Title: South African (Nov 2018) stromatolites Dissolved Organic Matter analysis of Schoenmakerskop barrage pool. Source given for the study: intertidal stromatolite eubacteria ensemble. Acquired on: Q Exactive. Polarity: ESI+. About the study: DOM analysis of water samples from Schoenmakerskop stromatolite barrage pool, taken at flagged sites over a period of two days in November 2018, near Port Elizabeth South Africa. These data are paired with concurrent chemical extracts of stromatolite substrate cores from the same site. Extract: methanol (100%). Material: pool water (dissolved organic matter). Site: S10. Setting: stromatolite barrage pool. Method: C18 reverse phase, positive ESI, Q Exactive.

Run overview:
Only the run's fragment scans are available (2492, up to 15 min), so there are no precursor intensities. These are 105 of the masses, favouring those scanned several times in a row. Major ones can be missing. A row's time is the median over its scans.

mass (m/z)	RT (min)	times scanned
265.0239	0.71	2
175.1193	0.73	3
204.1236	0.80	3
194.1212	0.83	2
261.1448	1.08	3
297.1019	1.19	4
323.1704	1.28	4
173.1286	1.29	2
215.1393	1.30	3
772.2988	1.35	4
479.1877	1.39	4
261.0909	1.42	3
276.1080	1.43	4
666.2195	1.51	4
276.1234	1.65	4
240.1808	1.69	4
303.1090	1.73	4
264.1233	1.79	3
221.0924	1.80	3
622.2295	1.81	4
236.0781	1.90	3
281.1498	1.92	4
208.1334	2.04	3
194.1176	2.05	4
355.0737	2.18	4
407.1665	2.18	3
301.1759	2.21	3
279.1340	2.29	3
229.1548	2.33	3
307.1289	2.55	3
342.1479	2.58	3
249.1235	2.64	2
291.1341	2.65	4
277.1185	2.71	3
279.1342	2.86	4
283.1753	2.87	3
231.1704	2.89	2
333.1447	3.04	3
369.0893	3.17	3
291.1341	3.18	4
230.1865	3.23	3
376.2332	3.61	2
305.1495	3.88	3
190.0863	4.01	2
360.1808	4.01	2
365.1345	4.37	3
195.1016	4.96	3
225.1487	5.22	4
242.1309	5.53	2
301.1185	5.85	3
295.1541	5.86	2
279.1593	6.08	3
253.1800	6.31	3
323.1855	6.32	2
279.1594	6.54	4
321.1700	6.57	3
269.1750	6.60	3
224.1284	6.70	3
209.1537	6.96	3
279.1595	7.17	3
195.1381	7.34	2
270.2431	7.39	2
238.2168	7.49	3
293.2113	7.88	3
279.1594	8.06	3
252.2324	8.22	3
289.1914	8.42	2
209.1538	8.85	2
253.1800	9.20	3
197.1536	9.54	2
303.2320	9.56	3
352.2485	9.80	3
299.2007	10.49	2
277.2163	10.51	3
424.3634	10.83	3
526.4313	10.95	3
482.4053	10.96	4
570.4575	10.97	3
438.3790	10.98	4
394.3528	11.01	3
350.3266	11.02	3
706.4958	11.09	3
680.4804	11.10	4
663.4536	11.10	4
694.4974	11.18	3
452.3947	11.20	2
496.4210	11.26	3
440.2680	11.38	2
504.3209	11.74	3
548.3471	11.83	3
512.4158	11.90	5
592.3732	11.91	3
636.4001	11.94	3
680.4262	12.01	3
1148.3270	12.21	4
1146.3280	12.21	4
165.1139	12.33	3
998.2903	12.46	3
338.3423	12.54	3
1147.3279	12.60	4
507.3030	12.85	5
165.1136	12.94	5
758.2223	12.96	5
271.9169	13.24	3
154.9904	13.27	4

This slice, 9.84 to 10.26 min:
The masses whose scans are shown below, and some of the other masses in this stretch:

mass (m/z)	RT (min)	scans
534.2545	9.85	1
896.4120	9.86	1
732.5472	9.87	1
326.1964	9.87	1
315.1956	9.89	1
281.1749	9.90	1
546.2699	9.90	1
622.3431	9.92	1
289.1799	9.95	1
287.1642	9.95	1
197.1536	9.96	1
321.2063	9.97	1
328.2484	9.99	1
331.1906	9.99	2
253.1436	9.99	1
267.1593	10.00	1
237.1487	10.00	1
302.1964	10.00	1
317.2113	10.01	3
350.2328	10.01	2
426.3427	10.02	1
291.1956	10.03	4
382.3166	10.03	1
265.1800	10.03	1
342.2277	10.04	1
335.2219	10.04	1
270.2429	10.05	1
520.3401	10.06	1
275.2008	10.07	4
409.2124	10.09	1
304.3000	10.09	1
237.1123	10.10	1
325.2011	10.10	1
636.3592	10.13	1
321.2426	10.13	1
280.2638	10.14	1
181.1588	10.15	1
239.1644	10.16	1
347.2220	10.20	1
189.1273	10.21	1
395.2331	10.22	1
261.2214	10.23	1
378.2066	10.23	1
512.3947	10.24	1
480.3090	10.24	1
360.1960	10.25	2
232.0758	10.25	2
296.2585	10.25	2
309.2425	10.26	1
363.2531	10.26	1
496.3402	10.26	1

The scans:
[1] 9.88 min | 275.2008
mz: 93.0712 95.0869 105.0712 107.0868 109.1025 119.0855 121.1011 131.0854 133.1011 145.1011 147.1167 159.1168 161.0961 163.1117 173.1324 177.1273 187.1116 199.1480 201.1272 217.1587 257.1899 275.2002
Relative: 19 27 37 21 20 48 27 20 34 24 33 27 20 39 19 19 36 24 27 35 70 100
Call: Ion formula C18H27O2+; adduct and structure open.
Peaks:
119.0855 C9H11+
131.0854 C10H11+
145.1011 C11H13+
147.1167 C11H15+
159.1168 C12H15+
161.0961 C11H13O+
163.1117 C11H15O+
173.1324 C13H17+
177.1273 C12H17O+
187.1116 C13H15O+
199.1480 C15H19+
201.1272 C14H17O+
217.1587 C15H21O+
257.1899 C18H25O+
275.2002 C18H27O2+ precursor

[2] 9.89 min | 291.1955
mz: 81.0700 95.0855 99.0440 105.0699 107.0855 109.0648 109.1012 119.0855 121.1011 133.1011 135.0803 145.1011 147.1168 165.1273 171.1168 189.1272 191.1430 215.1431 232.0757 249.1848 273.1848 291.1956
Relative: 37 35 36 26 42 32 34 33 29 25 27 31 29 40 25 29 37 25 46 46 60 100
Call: Ion formula C18H27O3+; adduct and structure open.
Peaks:
81.0700 C6H9+
95.0855 C7H11+
99.0440 C5H7O2+
105.0699 C8H9+
107.0855 C8H11+
109.0648 C7H9O+
109.1012 C8H13+
119.0855 C9H11+
135.0803 C9H11O+
145.1011 C11H13+
147.1168 C11H15+
165.1273 C11H17O+
171.1168 C13H15+
189.1272 C13H17O+
191.1430 C13H19O+
215.1431 C15H19O+
249.1848 C16H25O2+
273.1848 C18H25O2+
291.1956 C18H27O3+ precursor

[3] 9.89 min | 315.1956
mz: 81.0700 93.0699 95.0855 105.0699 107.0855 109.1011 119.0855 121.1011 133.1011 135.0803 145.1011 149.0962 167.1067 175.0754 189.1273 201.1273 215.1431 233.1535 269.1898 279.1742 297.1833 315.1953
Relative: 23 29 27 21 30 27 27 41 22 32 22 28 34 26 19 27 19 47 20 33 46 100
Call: Ion formula C20H27O3+; adduct and structure open.
Peaks:
81.0700 C6H9+
93.0699 C7H9+
95.0855 C7H11+
105.0699 C8H9+
107.0855 C8H11+
109.1011 C8H13+
119.0855 C9H11+
135.0803 C9H11O+
145.1011 C11H13+
149.0962 C10H13O+
167.1067 C10H15O2+
175.0754 C11H11O2+
189.1273 C13H17O+
201.1273 C14H17O+
215.1431 C15H19O+
233.1535 C15H21O2+
269.1898 C19H25O+
279.1742 C20H23O+
315.1953 C20H27O3+ precursor

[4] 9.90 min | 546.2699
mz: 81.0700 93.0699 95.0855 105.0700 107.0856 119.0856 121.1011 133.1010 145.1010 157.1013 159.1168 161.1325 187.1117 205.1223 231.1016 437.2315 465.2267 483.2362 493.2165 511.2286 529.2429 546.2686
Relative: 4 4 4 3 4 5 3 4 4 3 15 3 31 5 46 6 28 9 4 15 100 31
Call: C29H40NO9+; most likely C29H36O9 as [M+NH4]+. No structure assigned.
Peaks:
95.0855 C7H11+
107.0856 C8H11+
119.0856 C9H11+
145.1010 C11H13+
159.1168 C12H15+
187.1117 C13H15O+
205.1223 C13H17O2+
231.1016 C14H15O3+
437.2315 C27H33O5+
465.2267 C28H33O6+
483.2362 C28H35O7+
529.2429 C29H37O9+
546.2686 C29H40NO9+ precursor

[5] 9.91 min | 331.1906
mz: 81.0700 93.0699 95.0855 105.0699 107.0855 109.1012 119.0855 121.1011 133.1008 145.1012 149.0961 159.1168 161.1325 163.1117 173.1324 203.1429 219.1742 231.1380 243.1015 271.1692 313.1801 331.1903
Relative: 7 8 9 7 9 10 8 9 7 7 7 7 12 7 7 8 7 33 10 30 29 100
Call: Ion formula C20H27O4+; adduct and structure open.
Peaks:
81.0700 C6H9+
93.0699 C7H9+
95.0855 C7H11+
105.0699 C8H9+
107.0855 C8H11+
109.1012 C8H13+
119.0855 C9H11+
145.1012 C11H13+
149.0961 C10H13O+
159.1168 C12H15+
161.1325 C12H17+
163.1117 C11H15O+
173.1324 C13H17+
203.1429 C14H19O+
219.1742 C15H23O+
231.1380 C15H19O2+
243.1015 C15H15O3+
271.1692 C18H23O2+
313.1801 C20H25O3+
331.1903 C20H27O4+ precursor

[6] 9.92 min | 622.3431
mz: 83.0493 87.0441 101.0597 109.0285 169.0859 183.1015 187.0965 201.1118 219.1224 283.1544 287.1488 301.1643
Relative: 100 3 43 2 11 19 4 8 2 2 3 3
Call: C29H52NO13+; most likely C29H48O13 as [M+NH4]+. No structure assigned. Class: Carboxylic acids and derivatives.
Peaks:
83.0493 C5H7O+
101.0597 C5H9O2+
169.0859 C9H13O3+
183.1015 C10H15O3+
187.0965 C9H15O4+
201.1118 C10H17O4+

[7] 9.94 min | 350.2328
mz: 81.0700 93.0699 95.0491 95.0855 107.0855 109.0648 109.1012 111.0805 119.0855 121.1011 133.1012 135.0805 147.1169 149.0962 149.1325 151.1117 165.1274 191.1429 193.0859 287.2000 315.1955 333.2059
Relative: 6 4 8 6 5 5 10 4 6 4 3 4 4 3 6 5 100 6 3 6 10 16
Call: C20H32NO4+; most likely C20H28O4 as [M+NH4]+. No structure assigned.
Peaks:
81.0700 C6H9+
93.0699 C7H9+
95.0491 C6H7O+
95.0855 C7H11+
107.0855 C8H11+
109.0648 C7H9O+
109.1012 C8H13+
111.0805 C7H11O+
119.0855 C9H11+
149.1325 C11H17+
151.1117 C10H15O+
165.1274 C11H17O+
191.1429 C13H19O+
287.2000 C19H27O2+
315.1955 C20H27O3+
333.2059 C20H29O4+

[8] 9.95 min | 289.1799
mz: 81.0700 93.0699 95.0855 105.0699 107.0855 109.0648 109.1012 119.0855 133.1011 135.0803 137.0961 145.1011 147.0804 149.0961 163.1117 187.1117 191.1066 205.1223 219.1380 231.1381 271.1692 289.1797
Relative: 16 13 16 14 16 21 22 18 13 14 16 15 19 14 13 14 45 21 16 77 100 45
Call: Ion formula C18H25O3+; adduct and structure open.
Peaks:
81.0700 C6H9+
93.0699 C7H9+
95.0855 C7H11+
105.0699 C8H9+
107.0855 C8H11+
109.0648 C7H9O+
109.1012 C8H13+
119.0855 C9H11+
135.0803 C9H11O+
137.0961 C9H13O+
145.1011 C11H13+
147.0804 C10H11O+
149.0961 C10H13O+
163.1117 C11H15O+
187.1117 C13H15O+
191.1066 C12H15O2+
205.1223 C13H17O2+
219.1380 C14H19O2+
231.1381 C15H19O2+
271.1692 C18H23O2+
289.1797 C18H25O3+ precursor

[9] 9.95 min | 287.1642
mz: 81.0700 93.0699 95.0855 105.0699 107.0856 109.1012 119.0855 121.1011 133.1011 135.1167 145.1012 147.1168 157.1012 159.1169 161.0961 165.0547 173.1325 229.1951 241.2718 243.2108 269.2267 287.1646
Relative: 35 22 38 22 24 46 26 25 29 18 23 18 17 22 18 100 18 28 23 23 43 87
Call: Ion formula C18H23O3+; adduct and structure open.
Peaks:
81.0700 C6H9+
93.0699 C7H9+
95.0855 C7H11+
105.0699 C8H9+
107.0856 C8H11+
109.1012 C8H13+
119.0855 C9H11+
135.1167 C10H15+
145.1012 C11H13+
147.1168 C11H15+
157.1012 C12H13+
159.1169 C12H15+
161.0961 C11H13O+
165.0547 C9H9O3+
173.1325 C13H17+
287.1646 C18H23O3+ precursor

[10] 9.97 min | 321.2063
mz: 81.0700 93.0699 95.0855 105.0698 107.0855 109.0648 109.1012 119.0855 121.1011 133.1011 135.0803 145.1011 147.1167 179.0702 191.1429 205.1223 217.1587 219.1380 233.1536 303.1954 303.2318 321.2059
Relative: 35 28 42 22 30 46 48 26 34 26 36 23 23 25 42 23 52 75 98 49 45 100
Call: Ion formula C19H29O4+; adduct and structure open.
Peaks:
81.0700 C6H9+
93.0699 C7H9+
95.0855 C7H11+
105.0698 C8H9+
107.0855 C8H11+
109.0648 C7H9O+
109.1012 C8H13+
119.0855 C9H11+
135.0803 C9H11O+
145.1011 C11H13+
147.1167 C11H15+
179.0702 C10H11O3+
191.1429 C13H19O+
205.1223 C13H17O2+
217.1587 C15H21O+
219.1380 C14H19O2+
233.1536 C15H21O2+
303.1954 C19H27O3+
321.2059 C19H29O4+ precursor

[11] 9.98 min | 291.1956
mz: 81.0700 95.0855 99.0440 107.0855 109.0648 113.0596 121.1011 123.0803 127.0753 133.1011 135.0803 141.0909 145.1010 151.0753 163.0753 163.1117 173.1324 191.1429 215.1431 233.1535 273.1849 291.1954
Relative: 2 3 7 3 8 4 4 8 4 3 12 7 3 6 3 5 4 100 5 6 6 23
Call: Ion formula C18H27O3+; adduct and structure open.
Peaks:
99.0440 C5H7O2+
109.0648 C7H9O+
123.0803 C8H11O+
135.0803 C9H11O+
141.0909 C8H13O2+
151.0753 C9H11O2+
163.1117 C11H15O+
191.1429 C13H19O+
215.1431 C15H19O+
233.1535 C15H21O2+
273.1849 C18H25O2+
291.1954 C18H27O3+ precursor

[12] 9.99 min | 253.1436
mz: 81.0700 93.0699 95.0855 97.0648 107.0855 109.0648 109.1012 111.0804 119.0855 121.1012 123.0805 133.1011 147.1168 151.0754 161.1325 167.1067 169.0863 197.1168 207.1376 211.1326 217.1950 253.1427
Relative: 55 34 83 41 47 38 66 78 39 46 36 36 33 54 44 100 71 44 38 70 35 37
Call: Ion formula C14H21O4+; adduct and structure open.
Peaks:
81.0700 C6H9+
93.0699 C7H9+
95.0855 C7H11+
97.0648 C6H9O+
107.0855 C8H11+
109.0648 C7H9O+
109.1012 C8H13+
111.0804 C7H11O+
119.0855 C9H11+
123.0805 C8H11O+
147.1168 C11H15+
151.0754 C9H11O2+
161.1325 C12H17+
167.1067 C10H15O2+
169.0863 C9H13O3+
197.1168 C11H17O3+
207.1376 C13H19O2+
211.1326 C12H19O3+
253.1427 C14H21O4+ precursor

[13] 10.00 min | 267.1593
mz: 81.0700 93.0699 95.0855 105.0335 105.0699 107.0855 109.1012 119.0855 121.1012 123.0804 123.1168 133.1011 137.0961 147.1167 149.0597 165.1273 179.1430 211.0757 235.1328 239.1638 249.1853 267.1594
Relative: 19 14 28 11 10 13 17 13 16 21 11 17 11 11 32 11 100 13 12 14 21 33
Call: Ion formula C15H23O4+; adduct and structure open.
Peaks:
81.0700 C6H9+
93.0699 C7H9+
95.0855 C7H11+
105.0335 C7H5O+
105.0699 C8H9+
107.0855 C8H11+
109.1012 C8H13+
119.0855 C9H11+
123.0804 C8H11O+
123.1168 C9H15+
137.0961 C9H13O+
147.1167 C11H15+
149.0597 C9H9O2+
165.1273 C11H17O+
179.1430 C12H19O+
235.1328 C14H19O3+
239.1638 C14H23O3+
267.1594 C15H23O4+ precursor

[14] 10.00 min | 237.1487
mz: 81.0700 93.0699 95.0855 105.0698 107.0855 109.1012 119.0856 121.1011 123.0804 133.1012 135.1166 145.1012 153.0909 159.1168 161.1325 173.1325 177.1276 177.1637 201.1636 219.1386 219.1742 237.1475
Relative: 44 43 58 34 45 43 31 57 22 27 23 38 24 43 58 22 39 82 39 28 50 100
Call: Ion formula C14H21O3+; adduct and structure open.
Peaks:
81.0700 C6H9+
93.0699 C7H9+
95.0855 C7H11+
105.0698 C8H9+
107.0855 C8H11+
109.1012 C8H13+
119.0856 C9H11+
123.0804 C8H11O+
135.1166 C10H15+
145.1012 C11H13+
153.0909 C9H13O2+
159.1168 C12H15+
161.1325 C12H17+
173.1325 C13H17+
177.1276 C12H17O+
219.1386 C14H19O2+
237.1475 C14H21O3+ precursor

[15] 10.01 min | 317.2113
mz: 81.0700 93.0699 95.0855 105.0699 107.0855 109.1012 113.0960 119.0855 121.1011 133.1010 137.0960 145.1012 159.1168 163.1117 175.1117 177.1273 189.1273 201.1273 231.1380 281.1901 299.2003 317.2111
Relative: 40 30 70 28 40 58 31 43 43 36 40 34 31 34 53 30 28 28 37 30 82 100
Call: Ion formula C20H29O3+; adduct and structure open.
Peaks:
81.0700 C6H9+
93.0699 C7H9+
95.0855 C7H11+
105.0699 C8H9+
107.0855 C8H11+
109.1012 C8H13+
113.0960 C7H13O+
119.0855 C9H11+
137.0960 C9H13O+
145.1012 C11H13+
159.1168 C12H15+
163.1117 C11H15O+
175.1117 C12H15O+
177.1273 C12H17O+
189.1273 C13H17O+
201.1273 C14H17O+
231.1380 C15H19O2+
281.1901 C20H25O+
299.2003 C20H27O2+
317.2111 C20H29O3+ precursor

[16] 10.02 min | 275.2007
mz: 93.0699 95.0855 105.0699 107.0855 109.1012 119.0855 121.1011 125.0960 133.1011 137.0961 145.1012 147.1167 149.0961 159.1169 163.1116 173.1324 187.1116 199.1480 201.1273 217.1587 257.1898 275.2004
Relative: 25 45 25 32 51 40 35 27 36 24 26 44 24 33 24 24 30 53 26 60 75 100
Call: Ion formula C18H27O2+; adduct and structure open.
Peaks:
93.0699 C7H9+
95.0855 C7H11+
105.0699 C8H9+
107.0855 C8H11+
109.1012 C8H13+
119.0855 C9H11+
125.0960 C8H13O+
137.0961 C9H13O+
145.1012 C11H13+
147.1167 C11H15+
149.0961 C10H13O+
159.1169 C12H15+
163.1116 C11H15O+
173.1324 C13H17+
187.1116 C13H15O+
199.1480 C15H19+
201.1273 C14H17O+
217.1587 C15H21O+
257.1898 C18H25O+
275.2004 C18H27O2+ precursor

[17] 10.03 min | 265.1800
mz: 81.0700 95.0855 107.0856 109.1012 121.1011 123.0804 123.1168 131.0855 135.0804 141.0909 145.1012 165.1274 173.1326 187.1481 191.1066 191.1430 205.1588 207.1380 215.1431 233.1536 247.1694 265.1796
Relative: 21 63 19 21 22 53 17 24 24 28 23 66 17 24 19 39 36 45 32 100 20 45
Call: Ion formula C16H25O3+; adduct and structure open.
Peaks:
81.0700 C6H9+
95.0855 C7H11+
107.0856 C8H11+
109.1012 C8H13+
123.0804 C8H11O+
123.1168 C9H15+
131.0855 C10H11+
135.0804 C9H11O+
141.0909 C8H13O2+
145.1012 C11H13+
165.1274 C11H17O+
173.1326 C13H17+
187.1481 C14H19+
191.1066 C12H15O2+
191.1430 C13H19O+
205.1588 C14H21O+
207.1380 C13H19O2+
215.1431 C15H19O+
233.1536 C15H21O2+
247.1694 C16H23O2+
265.1796 C16H25O3+ precursor

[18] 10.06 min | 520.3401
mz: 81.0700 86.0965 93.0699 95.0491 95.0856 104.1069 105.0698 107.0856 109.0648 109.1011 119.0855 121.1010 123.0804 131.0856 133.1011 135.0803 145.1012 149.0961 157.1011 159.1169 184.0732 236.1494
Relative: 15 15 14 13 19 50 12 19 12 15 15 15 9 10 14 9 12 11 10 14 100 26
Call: LPC 18:2, C26H50NO7P, [M+H]+; lysophosphatidylcholine by its class-specific fragments.
Peaks:
81.0700 C6H9+
86.0965 C5H12N+
93.0699 C7H9+
95.0491 C6H7O+
95.0856 C7H11+
104.1069 C5H14NO+
105.0698 C8H9+
107.0856 C8H11+
109.0648 C7H9O+
109.1011 C8H13+
119.0855 C9H11+
123.0804 C8H11O+
131.0856 C10H11+
135.0803 C9H11O+
145.1012 C11H13+
149.0961 C10H13O+
157.1011 C12H13+
159.1169 C12H15+
184.0732 C5H15NO4P+

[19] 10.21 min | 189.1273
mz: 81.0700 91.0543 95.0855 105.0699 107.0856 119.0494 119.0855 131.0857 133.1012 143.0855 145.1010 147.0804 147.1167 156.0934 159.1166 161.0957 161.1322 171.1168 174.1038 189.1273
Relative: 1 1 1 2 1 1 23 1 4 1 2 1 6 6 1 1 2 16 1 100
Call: Ion formula C13H17O+; adduct and structure open.
Peaks:
91.0543 C7H7+
95.0855 C7H11+
105.0699 C8H9+
119.0855 C9H11+
143.0855 C11H11+
145.1010 C11H13+
147.1167 C11H15+
156.0934 C12H12+•
159.1166 C12H15+
161.1322 C12H17+
171.1168 C13H15+
189.1273 C13H17O+ precursor

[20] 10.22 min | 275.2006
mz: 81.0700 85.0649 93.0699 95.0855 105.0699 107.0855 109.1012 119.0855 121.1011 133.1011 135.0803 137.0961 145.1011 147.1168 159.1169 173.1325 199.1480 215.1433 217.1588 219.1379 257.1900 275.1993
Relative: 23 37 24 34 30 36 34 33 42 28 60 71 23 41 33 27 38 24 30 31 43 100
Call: Ion formula C18H27O2+; adduct and structure open.
Peaks:
81.0700 C6H9+
85.0649 C5H9O+
93.0699 C7H9+
95.0855 C7H11+
105.0699 C8H9+
107.0855 C8H11+
109.1012 C8H13+
119.0855 C9H11+
135.0803 C9H11O+
137.0961 C9H13O+
145.1011 C11H13+
147.1168 C11H15+
159.1169 C12H15+
173.1325 C13H17+
199.1480 C15H19+
215.1433 C15H19O+
217.1588 C15H21O+
219.1379 C14H19O2+
257.1900 C18H25O+
275.1993 C18H27O2+ precursor
Candidates for C18H26O2 [M+H]+, with the chance of each:
CC(=O)CCC=C(C)C=CC1C(C)=CC(=O)CC1(C)C 0.06
CC(=O)C=CC=C(C)C=CC1=C(C)C(O)CCC1(C)C 0.04
CC(=O)C=CC=C(C)C=CC12OC1(C)CCCC2(C)C 0.04
other 0.86

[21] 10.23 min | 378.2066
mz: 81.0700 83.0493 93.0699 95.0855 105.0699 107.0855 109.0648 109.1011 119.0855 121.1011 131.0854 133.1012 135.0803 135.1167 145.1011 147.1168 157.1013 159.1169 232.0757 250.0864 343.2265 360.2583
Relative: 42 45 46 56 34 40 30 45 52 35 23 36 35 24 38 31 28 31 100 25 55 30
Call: [M+H]+ of C24H27NO3; a weak lead is 5-Hydroxy-Octocrylen, CCC(CCC(C)O)COC(=O)C(C#N)=C(c1ccccc1)c1ccccc1 or something close to it. Class: Benzene and substituted derivatives.
Peaks:
81.0700 C6H9+
83.0493 C5H7O+
93.0699 C7H9+
95.0855 C7H11+
105.0699 C8H9+
107.0855 C8H11+
109.0648 C7H9O+
109.1011 C8H13+
119.0855 C9H11+
131.0854 C10H11+
135.0803 C9H11O+
135.1167 C10H15+
145.1011 C11H13+
147.1168 C11H15+
157.1013 C12H13+
159.1169 C12H15+
232.0757 C16H10NO+
250.0864 C16H12NO2+

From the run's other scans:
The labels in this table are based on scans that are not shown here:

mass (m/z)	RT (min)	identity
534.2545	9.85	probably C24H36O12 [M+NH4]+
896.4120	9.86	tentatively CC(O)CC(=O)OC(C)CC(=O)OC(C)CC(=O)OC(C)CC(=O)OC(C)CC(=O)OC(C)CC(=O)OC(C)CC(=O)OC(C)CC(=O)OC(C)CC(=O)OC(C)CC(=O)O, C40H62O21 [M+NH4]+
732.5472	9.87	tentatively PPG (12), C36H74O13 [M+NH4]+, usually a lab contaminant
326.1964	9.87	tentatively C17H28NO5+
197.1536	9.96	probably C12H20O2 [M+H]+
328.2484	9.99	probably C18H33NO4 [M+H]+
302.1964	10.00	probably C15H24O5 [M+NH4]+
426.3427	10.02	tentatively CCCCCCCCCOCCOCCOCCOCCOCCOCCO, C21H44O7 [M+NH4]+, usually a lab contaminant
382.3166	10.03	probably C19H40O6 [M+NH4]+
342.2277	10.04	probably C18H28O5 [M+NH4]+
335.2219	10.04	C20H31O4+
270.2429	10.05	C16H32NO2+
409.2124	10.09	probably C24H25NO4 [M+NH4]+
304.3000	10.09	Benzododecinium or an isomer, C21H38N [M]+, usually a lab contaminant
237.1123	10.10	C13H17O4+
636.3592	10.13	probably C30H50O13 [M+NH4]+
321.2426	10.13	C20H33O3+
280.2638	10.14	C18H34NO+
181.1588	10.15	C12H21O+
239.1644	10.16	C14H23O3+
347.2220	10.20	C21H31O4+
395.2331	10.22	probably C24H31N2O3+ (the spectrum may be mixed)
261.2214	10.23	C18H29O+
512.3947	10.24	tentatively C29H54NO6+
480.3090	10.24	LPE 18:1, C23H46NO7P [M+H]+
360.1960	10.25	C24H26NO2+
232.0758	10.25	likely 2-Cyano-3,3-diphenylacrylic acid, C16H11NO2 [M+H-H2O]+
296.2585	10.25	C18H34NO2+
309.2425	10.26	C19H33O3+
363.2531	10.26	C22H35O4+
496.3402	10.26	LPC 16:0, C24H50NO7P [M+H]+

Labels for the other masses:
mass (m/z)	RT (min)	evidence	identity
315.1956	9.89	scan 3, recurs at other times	C20H27O3+ (perhaps background, or a peak's tail)
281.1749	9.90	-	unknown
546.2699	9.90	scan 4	probably C29H36O9 [M+NH4]+
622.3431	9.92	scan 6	probably C29H48O13 [M+NH4]+
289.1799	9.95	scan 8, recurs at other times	C18H25O3+ (perhaps background, or a peak's tail)
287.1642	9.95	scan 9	C18H23O3+
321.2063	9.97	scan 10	C19H29O4+
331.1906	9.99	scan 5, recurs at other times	C20H27O4+ (perhaps background, or a peak's tail)
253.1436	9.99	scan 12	C14H21O4+
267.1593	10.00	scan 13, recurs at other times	C15H23O4+ (perhaps background, or a peak's tail)
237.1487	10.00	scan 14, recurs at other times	C14H21O3+ (perhaps background, or a peak's tail)
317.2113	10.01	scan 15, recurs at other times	C20H29O3+ (perhaps background, or a peak's tail)
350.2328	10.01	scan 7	probably C20H28O4 [M+NH4]+
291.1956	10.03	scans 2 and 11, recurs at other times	C18H27O3+ (perhaps background, or a peak's tail)
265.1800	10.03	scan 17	C16H25O3+
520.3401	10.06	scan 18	LPC 18:2, C26H50NO7P [M+H]+
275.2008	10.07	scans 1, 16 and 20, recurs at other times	C18H27O2+ (perhaps background, or a peak's tail)
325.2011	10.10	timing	probably [M+H]+ of the molecule that gives 342.2277 (C18H28O5)
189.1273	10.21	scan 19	C13H17O+
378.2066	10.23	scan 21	tentatively 5-Hydroxy-Octocrylen or an isomer, C24H27NO3 [M+H]+, usually a lab contaminant

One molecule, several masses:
- At 10.04 min, 2 masses probably come from one molecule, C18H28O5: 342.2277 [M+NH4]+ and 325.2011 [M+H]+.